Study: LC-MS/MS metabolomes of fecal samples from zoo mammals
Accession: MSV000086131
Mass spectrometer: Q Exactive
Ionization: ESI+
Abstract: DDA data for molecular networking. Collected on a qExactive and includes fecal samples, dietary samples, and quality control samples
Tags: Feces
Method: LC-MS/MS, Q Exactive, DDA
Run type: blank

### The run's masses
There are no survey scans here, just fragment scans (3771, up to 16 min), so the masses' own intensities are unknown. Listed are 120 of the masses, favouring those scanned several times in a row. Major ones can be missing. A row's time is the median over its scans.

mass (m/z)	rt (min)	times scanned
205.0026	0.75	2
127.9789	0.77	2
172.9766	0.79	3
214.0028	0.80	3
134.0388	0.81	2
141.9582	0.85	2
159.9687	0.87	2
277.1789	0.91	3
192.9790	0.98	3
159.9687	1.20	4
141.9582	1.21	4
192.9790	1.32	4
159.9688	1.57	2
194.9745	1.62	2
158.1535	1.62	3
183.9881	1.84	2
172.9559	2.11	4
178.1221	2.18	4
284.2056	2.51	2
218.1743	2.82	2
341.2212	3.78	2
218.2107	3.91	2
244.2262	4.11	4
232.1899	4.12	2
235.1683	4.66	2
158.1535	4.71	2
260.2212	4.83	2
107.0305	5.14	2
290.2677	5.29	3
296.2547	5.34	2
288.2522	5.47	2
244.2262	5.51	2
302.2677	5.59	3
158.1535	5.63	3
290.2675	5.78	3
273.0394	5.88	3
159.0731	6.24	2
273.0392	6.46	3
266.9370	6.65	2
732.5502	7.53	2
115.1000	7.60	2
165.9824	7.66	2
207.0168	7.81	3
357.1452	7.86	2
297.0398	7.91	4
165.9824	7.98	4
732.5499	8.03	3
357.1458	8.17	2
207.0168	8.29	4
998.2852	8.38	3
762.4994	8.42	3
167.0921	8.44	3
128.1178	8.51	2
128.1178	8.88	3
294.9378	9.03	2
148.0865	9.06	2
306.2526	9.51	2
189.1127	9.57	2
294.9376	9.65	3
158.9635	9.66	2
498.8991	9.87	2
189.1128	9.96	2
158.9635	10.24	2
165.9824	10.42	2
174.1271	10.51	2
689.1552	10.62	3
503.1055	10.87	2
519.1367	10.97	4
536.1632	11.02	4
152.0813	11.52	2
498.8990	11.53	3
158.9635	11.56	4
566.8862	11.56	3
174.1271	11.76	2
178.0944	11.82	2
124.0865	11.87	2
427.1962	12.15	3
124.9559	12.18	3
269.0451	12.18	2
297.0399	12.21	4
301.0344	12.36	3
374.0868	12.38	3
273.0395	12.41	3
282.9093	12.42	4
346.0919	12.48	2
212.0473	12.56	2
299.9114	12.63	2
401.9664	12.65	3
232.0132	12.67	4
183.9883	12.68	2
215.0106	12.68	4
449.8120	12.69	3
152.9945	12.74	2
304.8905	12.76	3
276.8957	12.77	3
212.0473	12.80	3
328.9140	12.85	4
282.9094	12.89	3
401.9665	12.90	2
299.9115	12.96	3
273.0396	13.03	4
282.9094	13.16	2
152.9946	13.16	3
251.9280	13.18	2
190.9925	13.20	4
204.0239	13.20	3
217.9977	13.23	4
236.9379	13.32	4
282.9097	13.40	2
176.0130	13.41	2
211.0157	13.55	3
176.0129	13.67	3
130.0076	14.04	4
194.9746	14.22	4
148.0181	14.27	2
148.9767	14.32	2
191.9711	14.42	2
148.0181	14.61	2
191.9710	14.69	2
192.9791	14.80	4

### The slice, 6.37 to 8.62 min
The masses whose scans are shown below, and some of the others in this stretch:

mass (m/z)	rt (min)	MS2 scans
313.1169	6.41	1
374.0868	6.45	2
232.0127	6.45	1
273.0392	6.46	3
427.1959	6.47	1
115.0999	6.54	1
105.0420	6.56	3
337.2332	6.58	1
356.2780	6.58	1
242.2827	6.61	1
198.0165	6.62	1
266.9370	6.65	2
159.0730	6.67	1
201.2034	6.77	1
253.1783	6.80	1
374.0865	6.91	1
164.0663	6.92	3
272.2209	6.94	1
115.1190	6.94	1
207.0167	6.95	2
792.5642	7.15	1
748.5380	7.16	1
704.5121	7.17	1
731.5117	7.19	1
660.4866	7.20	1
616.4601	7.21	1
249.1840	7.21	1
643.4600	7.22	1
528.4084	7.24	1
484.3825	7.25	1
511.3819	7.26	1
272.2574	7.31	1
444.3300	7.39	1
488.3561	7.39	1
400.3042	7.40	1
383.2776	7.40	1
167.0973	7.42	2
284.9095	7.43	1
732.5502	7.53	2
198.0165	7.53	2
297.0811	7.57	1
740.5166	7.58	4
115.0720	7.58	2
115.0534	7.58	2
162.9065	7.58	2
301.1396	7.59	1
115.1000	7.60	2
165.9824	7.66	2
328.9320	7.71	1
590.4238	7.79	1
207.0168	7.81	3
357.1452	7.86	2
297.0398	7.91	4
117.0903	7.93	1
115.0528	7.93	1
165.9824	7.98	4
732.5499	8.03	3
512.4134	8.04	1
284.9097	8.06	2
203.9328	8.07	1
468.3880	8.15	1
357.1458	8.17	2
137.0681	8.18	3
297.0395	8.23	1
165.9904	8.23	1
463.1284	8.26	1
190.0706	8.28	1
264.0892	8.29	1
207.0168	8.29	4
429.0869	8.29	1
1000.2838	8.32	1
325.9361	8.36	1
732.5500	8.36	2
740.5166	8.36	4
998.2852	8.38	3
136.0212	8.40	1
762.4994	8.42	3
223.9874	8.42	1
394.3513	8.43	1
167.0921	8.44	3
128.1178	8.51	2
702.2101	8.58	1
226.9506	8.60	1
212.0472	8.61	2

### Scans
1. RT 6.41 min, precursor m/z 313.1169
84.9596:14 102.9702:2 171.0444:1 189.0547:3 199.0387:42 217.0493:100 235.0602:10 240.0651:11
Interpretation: Ion C17H17N2O4+; neutral C17H16N2O4, RDBE 11; structure open.
Assigned peaks: 240.0651 C14H10NO3+ (loss of C3H7NO) | 217.0493 C12H9O4+ (loss of C5H8N2) | 199.0387 C12H7O3+ (loss of C5H10N2O)

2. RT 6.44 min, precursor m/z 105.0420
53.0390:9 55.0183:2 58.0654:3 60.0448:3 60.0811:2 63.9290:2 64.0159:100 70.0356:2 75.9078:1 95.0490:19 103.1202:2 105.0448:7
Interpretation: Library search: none. No formula scored well. Low-mass fragments fit 53.0390 C4H5+.

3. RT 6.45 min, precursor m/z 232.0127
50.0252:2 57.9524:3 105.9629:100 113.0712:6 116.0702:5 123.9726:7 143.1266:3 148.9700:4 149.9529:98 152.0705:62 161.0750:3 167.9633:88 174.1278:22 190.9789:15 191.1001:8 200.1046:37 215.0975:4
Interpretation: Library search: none. No formula scored well.

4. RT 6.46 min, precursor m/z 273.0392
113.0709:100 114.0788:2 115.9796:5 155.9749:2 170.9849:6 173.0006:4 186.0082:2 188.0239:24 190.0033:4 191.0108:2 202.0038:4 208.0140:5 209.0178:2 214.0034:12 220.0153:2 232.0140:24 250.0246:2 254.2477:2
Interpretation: Reads as iron adduct ion (FeC8H15N3O4+).

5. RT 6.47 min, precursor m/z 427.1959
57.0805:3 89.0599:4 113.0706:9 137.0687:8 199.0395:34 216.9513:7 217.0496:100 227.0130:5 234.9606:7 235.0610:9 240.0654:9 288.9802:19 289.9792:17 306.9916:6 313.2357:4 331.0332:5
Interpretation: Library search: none. Tentative formulas, best first: C22H27N4O5+, score 0.42. Low-mass fragments fit 113.0706 C5H9N2O+.

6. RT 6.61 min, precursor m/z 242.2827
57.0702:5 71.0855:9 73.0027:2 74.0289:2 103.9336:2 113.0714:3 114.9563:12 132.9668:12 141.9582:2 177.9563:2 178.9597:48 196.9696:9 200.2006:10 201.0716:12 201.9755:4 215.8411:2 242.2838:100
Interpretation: Best ion formula, uncertain: C16H36N+. This scan alone may not settle the call.

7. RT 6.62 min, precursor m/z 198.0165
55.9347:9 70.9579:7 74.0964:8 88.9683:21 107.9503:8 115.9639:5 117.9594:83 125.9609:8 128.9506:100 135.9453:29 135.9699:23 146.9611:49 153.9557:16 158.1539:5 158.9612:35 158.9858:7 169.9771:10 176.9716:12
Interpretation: Reads as inorganic or metal-containing ion.

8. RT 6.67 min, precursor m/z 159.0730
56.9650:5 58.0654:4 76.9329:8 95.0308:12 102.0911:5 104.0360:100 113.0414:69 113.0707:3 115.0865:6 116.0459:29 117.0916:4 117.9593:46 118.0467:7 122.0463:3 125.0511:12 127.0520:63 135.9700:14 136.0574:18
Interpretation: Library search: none. No formula scored well.

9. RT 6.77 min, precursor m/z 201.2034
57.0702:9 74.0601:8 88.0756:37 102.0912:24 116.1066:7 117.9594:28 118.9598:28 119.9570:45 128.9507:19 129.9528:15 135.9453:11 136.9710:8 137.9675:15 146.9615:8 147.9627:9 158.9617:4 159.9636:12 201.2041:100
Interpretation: Composition C12H26NO+; not identified further. The selected precursor is its M+1 isotope peak.

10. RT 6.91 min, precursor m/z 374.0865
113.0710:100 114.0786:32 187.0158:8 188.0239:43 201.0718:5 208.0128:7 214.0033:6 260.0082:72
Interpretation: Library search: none. Tentative formulas, best first: C10H22N3O8P2+, score 0.62. Top candidate: [M+H]+ of C10H21N3O8P2. If C10H22N3O8P2+: fragments: 260.0082 C5H12NO7P2+, 214.0033 C4H10NO5P2+, 208.0128 C2H12NO6P2+, 188.0239 C3H12NO4P2+, 187.0158 C7H8O4P+, 113.0710 C5H9N2O+.

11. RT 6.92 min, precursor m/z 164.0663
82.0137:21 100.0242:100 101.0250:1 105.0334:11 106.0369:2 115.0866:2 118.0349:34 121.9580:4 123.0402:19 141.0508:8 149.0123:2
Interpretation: Reads as magnesium adduct ion (MgC6H10N3O+).

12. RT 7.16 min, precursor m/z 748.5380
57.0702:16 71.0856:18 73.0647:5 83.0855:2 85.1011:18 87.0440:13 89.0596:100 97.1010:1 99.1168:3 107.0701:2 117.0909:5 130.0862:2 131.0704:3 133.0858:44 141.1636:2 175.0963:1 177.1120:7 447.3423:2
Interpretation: [M+NH4]+ of C36H74O14; a weak lead is CCCCCCCCCCOCCOCCOCCOCCOCCOCCOCCOCCOCCOCCOCCOCCOCCO or something close to it.
Assigned peaks: 177.1120 C8H17O4+ | 133.0858 C6H13O3+ | 117.0909 C6H13O2+ | 89.0596 C4H9O2+ | 87.0440 C4H7O2+ | 85.1011 C6H13+ | 73.0647 C4H9O+ | 71.0856 C5H11+ | 57.0702 C4H9+

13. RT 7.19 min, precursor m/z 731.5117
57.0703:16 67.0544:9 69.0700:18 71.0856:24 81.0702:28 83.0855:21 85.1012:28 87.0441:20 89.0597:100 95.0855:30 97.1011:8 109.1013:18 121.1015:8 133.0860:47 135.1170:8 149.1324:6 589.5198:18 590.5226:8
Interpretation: Appears at about the same time as scan 12, and together they fit one molecule, C36H74O14, as [M+NH4]+ there and [M+H]+ here. So this ion is probably C36H75O14+.
Assigned peaks: 149.1324 C11H17+ | 135.1170 C10H15+ | 133.0860 C6H13O3+ | 121.1015 C9H13+ | 109.1013 C8H13+ | 97.1011 C7H13+ | 95.0855 C7H11+ | 89.0597 C4H9O2+ | 87.0441 C4H7O2+ | 85.1012 C6H13+ | 83.0855 C6H11+ | 81.0702 C6H9+ | 71.0856 C5H11+ | 69.0700 C5H9+ | 67.0544 C5H7+ | 57.0703 C4H9+
Structure candidates for C36H74O14 [M+H]+, most likely first: 0.39 CCCCCCCCCCOCCOCCOCCOCCOCCOCCOCCOCCOCCOCCOCCOCCOCCO | 0.61 other

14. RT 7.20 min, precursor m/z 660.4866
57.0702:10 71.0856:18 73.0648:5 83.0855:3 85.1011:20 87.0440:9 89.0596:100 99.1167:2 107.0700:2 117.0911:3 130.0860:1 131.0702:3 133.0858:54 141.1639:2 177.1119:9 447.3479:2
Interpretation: [M+NH4]+ of C32H66O12; a weak lead is CCCCCCCCCCOCCOCCOCCOCCOCCOCCOCCOCCOCCOCCOCCO or something close to it. Likely class: Organooxygen compounds.
Assigned peaks: 177.1119 C8H17O4+ | 133.0858 C6H13O3+ | 89.0596 C4H9O2+ | 87.0440 C4H7O2+ | 85.1011 C6H13+ | 73.0648 C4H9O+ | 71.0856 C5H11+ | 57.0702 C4H9+

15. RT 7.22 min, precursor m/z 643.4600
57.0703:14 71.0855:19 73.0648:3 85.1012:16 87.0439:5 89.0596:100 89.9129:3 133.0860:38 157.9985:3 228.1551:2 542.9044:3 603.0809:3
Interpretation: Appears at about the same time as scan 14, and together they fit one molecule, C32H66O12, as [M+NH4]+ there and [M+H]+ here. The ion is then C32H67O12+.
Assigned peaks: 133.0860 C6H13O3+ | 89.0596 C4H9O2+ | 87.0439 C4H7O2+ | 85.1012 C6H13+ | 71.0855 C5H11+ | 57.0703 C4H9+

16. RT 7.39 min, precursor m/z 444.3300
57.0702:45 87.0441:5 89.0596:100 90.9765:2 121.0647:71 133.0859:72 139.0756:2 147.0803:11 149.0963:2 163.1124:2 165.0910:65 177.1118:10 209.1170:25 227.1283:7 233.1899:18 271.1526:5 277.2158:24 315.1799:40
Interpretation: Likely CC(C)(C)CC(C)(C)c1ccc(OCCOCCOCCOCCOCCO)cc1 (C24H42O6, [M+NH4]+).
Assigned peaks: 315.1799 C16H27O6+ (piece *c1ccc(OCCOCCOCCOCCOCCO)cc1) | 233.1899 C16H25O+ (piece *CCOc1ccc(C(C)(C)CC(C)(C)C)cc1) | 227.1283 C12H19O4+ | 209.1170 C12H17O3+ | 165.0910 C10H13O2+ | 147.0803 C10H11O+ | 121.0647 C8H9O+ | 87.0441 C4H7O2+ | 57.0702 C4H9+ (piece *C(C)(C)C)
Structure candidates for C24H42O6 [M+NH4]+, most likely first: 0.76 CC(C)(C)CC(C)(C)c1ccc(OCCOCCOCCOCCOCCO)cc1 | 0.24 other

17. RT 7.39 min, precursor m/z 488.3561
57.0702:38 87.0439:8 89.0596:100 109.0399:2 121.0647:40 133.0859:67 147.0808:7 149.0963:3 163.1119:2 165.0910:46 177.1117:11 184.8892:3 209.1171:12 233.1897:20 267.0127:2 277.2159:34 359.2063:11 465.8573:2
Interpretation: Likely CC(C)(C)CC(C)(C)c1ccc(OCCOCCOCCOCCOCCOCCO)cc1 (C26H46O7, [M+NH4]+).
Assigned peaks: 359.2063 C18H31O7+ (piece *c1ccc(OCCOCCOCCOCCOCCOCCO)cc1) | 233.1897 C16H25O+ (piece *CCOc1ccc(C(C)(C)CC(C)(C)C)cc1) | 209.1171 C12H17O3+ | 165.0910 C10H13O2+ | 147.0808 C10H11O+ | 121.0647 C8H9O+ | 87.0439 C4H7O2+ | 57.0702 C4H9+ (piece *C(C)(C)C)
Structure candidates for C26H46O7 [M+NH4]+, most likely first: 0.77 CC(C)(C)CC(C)(C)c1ccc(OCCOCCOCCOCCOCCOCCO)cc1 | 0.23 other

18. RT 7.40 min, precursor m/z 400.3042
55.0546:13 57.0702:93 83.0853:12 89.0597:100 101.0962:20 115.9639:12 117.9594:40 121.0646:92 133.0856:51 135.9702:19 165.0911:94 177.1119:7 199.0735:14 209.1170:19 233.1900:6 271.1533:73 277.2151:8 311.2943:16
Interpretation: Likely Triton X-45(n=4), CC(C)(C)CC(C)(C)c1ccc(OCCOCCOCCOCCO)cc1 (C22H38O5, [M+NH4]+).
Assigned peaks: 311.2943 C20H39O2+ (loss of C2H3NO3) | 271.1533 C14H23O5+ (piece *c1ccc(OCCOCCOCCOCCO)cc1) | 209.1170 C12H17O3+ | 165.0911 C10H13O2+ | 121.0646 C8H9O+ | 101.0962 C6H13O+ | 83.0853 C6H11+ | 57.0702 C4H9+ (piece *C(C)(C)C) | 55.0546 C4H7+
Structure candidates for C22H38O5 [M+NH4]+, most likely first: 0.77 Triton X-45(n=4), CC(C)(C)CC(C)(C)c1ccc(OCCOCCOCCOCCO)cc1 | 0.23 other

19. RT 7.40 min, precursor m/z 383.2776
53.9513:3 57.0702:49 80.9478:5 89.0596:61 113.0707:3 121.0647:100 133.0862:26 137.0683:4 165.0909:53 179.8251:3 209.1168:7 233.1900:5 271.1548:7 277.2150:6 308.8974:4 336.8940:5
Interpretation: Elutes with scan 18, and together they fit one molecule, C22H38O5, as [M+NH4]+ there and [M+H]+ here. Likely Triton X-45(n=4), CC(C)(C)CC(C)(C)c1ccc(OCCOCCOCCOCCO)cc1 (C22H38O5, [M+H]+).
Assigned peaks: 271.1548 C14H23O5+ (piece *c1ccc(OCCOCCOCCOCCO)cc1) | 233.1900 C16H25O+ (piece *CCOc1ccc(C(C)(C)CC(C)(C)C)cc1) | 209.1168 C12H17O3+ (loss of C10H22O2) | 165.0909 C10H13O2+ | 121.0647 C8H9O+ | 57.0702 C4H9+ (piece *C(C)(C)C)
Structure candidates for C22H38O5 [M+H]+, most likely first: 0.75 Triton X-45(n=4), CC(C)(C)CC(C)(C)c1ccc(OCCOCCOCCOCCO)cc1 | 0.25 other

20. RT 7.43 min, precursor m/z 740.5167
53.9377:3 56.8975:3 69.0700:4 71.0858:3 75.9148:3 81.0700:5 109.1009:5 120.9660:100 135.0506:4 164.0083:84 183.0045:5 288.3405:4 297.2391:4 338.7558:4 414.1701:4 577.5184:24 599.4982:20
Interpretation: Best ion formula, uncertain: C39H76NNaO8P+.

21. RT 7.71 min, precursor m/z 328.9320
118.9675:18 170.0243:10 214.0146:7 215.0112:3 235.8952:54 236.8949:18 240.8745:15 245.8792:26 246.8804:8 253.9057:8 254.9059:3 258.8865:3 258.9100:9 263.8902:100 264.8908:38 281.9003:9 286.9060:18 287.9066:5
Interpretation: Reads as inorganic or metal-containing ion.

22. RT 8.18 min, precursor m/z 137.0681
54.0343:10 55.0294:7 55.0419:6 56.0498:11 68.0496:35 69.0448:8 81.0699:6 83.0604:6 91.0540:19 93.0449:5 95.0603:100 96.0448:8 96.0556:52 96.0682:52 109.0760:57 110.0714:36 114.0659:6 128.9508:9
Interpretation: [M+Na]+ of C5H10N2O; best candidate, uncertain: 1,3-Dimethyl-2-imidazolidinone, CN1CCN(C)C1=O. Another ion of the same compound would help confirm this.
Assigned peaks: 96.0448 C5H6NO+ | 95.0603 C5H7N2+ | 83.0604 C4H7N2+ (loss of CH3NaO) | 69.0448 C3H5N2+ (loss of C2H5NaO) | 68.0496 C4H6N+ (loss of CH4NNaO) | 56.0498 C3H6N+ (loss of C2H4NNaO) | 55.0294 C2H3N2+ (loss of C3H7NaO) | 54.0343 C3H4N+ (loss of C2H6NNaO)

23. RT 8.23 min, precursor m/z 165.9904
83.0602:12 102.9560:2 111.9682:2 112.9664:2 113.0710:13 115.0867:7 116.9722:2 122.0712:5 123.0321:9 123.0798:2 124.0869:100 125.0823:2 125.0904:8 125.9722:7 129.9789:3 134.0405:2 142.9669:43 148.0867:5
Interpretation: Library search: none. No formula scored well.

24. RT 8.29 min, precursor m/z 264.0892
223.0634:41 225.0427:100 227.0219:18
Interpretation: Reads as siloxane background ion.

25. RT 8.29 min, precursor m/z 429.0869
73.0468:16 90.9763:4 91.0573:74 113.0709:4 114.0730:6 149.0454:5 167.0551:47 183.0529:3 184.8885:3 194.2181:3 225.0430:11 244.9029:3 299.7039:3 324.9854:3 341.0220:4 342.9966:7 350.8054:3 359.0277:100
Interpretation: Reads as siloxane background ion.

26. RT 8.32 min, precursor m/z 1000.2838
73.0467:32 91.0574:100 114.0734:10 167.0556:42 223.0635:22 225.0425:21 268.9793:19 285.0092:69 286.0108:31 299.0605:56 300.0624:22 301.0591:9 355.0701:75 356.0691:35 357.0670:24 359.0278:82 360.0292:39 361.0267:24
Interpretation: Reads as siloxane background ion.

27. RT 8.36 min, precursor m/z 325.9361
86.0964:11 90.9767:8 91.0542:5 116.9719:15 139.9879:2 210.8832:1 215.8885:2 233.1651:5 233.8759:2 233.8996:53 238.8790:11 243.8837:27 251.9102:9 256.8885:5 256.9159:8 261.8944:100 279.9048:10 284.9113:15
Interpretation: Reads as inorganic or metal-containing ion.

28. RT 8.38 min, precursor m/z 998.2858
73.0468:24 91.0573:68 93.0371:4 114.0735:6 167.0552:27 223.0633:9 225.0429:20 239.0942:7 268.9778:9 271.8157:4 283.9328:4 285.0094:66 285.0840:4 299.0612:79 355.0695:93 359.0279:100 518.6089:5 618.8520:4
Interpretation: Reads as siloxane background ion.

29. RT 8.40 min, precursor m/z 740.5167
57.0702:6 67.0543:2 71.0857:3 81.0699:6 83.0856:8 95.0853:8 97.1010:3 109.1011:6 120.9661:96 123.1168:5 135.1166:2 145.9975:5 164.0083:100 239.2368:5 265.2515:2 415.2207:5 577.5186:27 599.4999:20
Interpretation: Ion C39H76NNaO8P+, likely [M+Na]+ of C39H76NO8P; structure open.
Assigned peaks: 599.4999 C37H68NaO4+ (loss of C2H8NO4P) | 577.5186 C37H69O4+ (loss of C2H7NNaO4P) | 415.2207 C19H37NaO6P+ | 239.2368 C16H31O+ | 164.0083 C2H8NNaO4P+ | 145.9975 C2H6NNaO3P+ | 123.1168 C9H15+ | 109.1011 C8H13+ | 95.0853 C7H11+ | 83.0856 C6H11+ | 81.0699 C6H9+ | 57.0702 C4H9+

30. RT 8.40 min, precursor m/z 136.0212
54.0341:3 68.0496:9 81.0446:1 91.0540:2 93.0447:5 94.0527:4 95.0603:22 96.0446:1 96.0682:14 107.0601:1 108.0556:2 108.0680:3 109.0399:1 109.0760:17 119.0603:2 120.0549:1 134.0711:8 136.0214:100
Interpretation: Best ion formula, uncertain: C7H6NS+.

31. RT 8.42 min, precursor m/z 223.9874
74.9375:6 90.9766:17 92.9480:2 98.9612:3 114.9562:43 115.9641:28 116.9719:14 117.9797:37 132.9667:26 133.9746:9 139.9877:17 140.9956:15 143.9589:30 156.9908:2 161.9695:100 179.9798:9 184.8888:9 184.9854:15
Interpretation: Reads as inorganic or metal-containing ion.

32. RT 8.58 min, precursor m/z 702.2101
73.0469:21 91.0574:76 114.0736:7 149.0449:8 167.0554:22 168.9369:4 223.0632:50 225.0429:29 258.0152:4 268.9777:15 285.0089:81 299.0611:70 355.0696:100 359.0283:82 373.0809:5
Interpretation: Reads as siloxane background ion.

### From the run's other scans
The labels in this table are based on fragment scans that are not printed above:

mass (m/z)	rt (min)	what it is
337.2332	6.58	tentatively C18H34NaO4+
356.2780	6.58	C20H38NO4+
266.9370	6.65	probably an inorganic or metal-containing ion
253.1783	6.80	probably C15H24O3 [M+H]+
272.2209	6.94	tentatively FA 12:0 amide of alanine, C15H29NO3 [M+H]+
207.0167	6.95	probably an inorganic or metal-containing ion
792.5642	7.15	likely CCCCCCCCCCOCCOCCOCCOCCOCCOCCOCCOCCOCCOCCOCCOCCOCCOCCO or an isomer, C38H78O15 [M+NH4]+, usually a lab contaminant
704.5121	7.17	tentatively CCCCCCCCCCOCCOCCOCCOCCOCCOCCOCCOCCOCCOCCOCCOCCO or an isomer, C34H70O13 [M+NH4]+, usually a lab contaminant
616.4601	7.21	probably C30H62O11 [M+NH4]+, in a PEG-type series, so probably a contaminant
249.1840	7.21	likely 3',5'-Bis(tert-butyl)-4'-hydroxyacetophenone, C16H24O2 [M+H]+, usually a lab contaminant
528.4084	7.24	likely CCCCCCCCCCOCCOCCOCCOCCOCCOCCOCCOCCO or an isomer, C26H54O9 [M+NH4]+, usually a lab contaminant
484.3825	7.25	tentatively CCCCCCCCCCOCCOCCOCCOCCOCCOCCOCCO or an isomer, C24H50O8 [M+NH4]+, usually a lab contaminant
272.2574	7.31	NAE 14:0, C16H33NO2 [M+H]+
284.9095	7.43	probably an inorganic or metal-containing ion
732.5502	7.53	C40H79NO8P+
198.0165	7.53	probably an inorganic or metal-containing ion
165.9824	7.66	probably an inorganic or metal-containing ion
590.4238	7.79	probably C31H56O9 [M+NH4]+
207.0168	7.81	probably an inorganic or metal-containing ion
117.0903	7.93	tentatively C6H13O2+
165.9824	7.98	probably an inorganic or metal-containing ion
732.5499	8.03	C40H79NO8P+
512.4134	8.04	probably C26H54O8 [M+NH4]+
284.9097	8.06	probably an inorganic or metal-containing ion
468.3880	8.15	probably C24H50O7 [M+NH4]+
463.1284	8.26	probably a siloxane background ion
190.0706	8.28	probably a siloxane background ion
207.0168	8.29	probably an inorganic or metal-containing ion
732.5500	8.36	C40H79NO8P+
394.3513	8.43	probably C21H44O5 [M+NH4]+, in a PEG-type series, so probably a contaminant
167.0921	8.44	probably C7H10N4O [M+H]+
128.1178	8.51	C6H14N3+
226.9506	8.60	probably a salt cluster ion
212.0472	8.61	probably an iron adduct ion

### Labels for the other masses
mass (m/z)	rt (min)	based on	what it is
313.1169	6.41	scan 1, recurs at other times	C17H17N2O4+ (perhaps background, or a peak's tail)
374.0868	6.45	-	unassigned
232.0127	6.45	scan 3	unassigned
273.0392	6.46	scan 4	probably an iron adduct ion
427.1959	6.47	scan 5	unassigned
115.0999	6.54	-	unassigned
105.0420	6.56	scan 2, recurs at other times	unassigned (perhaps background, or a peak's tail)
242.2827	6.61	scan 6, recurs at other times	tentatively C16H36N+ (perhaps background, or a peak's tail)
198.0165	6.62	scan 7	probably an inorganic or metal-containing ion
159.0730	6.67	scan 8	unassigned
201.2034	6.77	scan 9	perhaps an isotope peak of C12H26NO+
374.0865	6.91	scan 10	unassigned
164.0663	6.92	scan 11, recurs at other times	probably a magnesium adduct ion (perhaps background, or a peak's tail)
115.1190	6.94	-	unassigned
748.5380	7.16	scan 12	tentatively CCCCCCCCCCOCCOCCOCCOCCOCCOCCOCCOCCOCCOCCOCCOCCOCCO or an isomer, C36H74O14 [M+NH4]+, usually a lab contaminant
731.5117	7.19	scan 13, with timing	probably [M+H]+ of the molecule that gives 748.5380 (C36H74O14), usually a lab contaminant
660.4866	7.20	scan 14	tentatively CCCCCCCCCCOCCOCCOCCOCCOCCOCCOCCOCCOCCOCCOCCO or an isomer, C32H66O12 [M+NH4]+, usually a lab contaminant
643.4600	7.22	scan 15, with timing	probably [M+H]+ of the molecule that gives 660.4866 (tentatively CCCCCCCCCCOCCOCCOCCOCCOCCOCCOCCOCCOCCOCCOCCO or an isomer), usually a lab contaminant
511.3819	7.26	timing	probably [M+H]+ of the molecule that gives 528.4084 (likely CCCCCCCCCCOCCOCCOCCOCCOCCOCCOCCOCCO or an isomer), usually a lab contaminant
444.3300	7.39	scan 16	likely CC(C)(C)CC(C)(C)c1ccc(OCCOCCOCCOCCOCCO)cc1, C24H42O6 [M+NH4]+, usually a lab contaminant
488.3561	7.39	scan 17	likely CC(C)(C)CC(C)(C)c1ccc(OCCOCCOCCOCCOCCOCCO)cc1, C26H46O7 [M+NH4]+, usually a lab contaminant
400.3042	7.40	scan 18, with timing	probably [M+NH4]+ of the molecule that gives 383.2776 (likely Triton X-45(n=4)), usually a lab contaminant
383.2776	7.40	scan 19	likely Triton X-45(n=4), C22H38O5 [M+H]+, usually a lab contaminant
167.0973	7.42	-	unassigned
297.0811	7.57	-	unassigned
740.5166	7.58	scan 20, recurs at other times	tentatively C39H76NNaO8P+ (perhaps background, or a peak's tail)
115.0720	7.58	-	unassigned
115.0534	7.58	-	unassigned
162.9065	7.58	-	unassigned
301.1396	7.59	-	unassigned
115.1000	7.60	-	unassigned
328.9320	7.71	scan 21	probably an inorganic or metal-containing ion
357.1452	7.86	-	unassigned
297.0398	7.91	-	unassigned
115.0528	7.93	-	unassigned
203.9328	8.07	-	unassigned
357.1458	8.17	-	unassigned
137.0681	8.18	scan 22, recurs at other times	tentatively 1,3-Dimethyl-2-imidazolidinone, C5H10N2O [M+Na]+ (perhaps background, or a peak's tail)
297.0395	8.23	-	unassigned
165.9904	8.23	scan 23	unassigned
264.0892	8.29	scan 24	probably a siloxane background ion
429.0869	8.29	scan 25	probably a siloxane background ion
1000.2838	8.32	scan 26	probably a siloxane background ion
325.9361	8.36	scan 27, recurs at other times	probably an inorganic or metal-containing ion (perhaps background, or a peak's tail)
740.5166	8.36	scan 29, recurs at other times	probably C39H76NO8P [M+Na]+ (perhaps background, or a peak's tail)
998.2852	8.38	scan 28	probably a siloxane background ion
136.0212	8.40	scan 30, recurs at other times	tentatively C7H6NS+ (perhaps background, or a peak's tail)
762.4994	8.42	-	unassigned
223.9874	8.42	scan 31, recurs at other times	probably an inorganic or metal-containing ion (perhaps background, or a peak's tail)
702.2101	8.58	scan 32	probably a siloxane background ion

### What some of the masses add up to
- At 7.16 min, 2 masses probably come from one molecule, tentatively CCCCCCCCCCOCCOCCOCCOCCOCCOCCOCCOCCOCCOCCOCCOCCOCCO or an isomer (C36H74O14), usually a lab contaminant: 748.5380 [M+NH4]+ and 731.5117 [M+H]+.
- At 7.20 min, 2 masses probably come from one molecule, tentatively CCCCCCCCCCOCCOCCOCCOCCOCCOCCOCCOCCOCCOCCOCCO or an isomer (C32H66O12), usually a lab contaminant: 660.4866 [M+NH4]+ and 643.4600 [M+H]+.
- At 7.24 min, 2 masses probably come from one molecule, likely CCCCCCCCCCOCCOCCOCCOCCOCCOCCOCCOCCO or an isomer (C26H54O9), usually a lab contaminant: 528.4084 [M+NH4]+ and 511.3819 [M+H]+.
- At 7.40 min, 2 masses probably come from one molecule, likely Triton X-45(n=4) (C22H38O5), usually a lab contaminant: 383.2776 [M+H]+ and 400.3042 [M+NH4]+.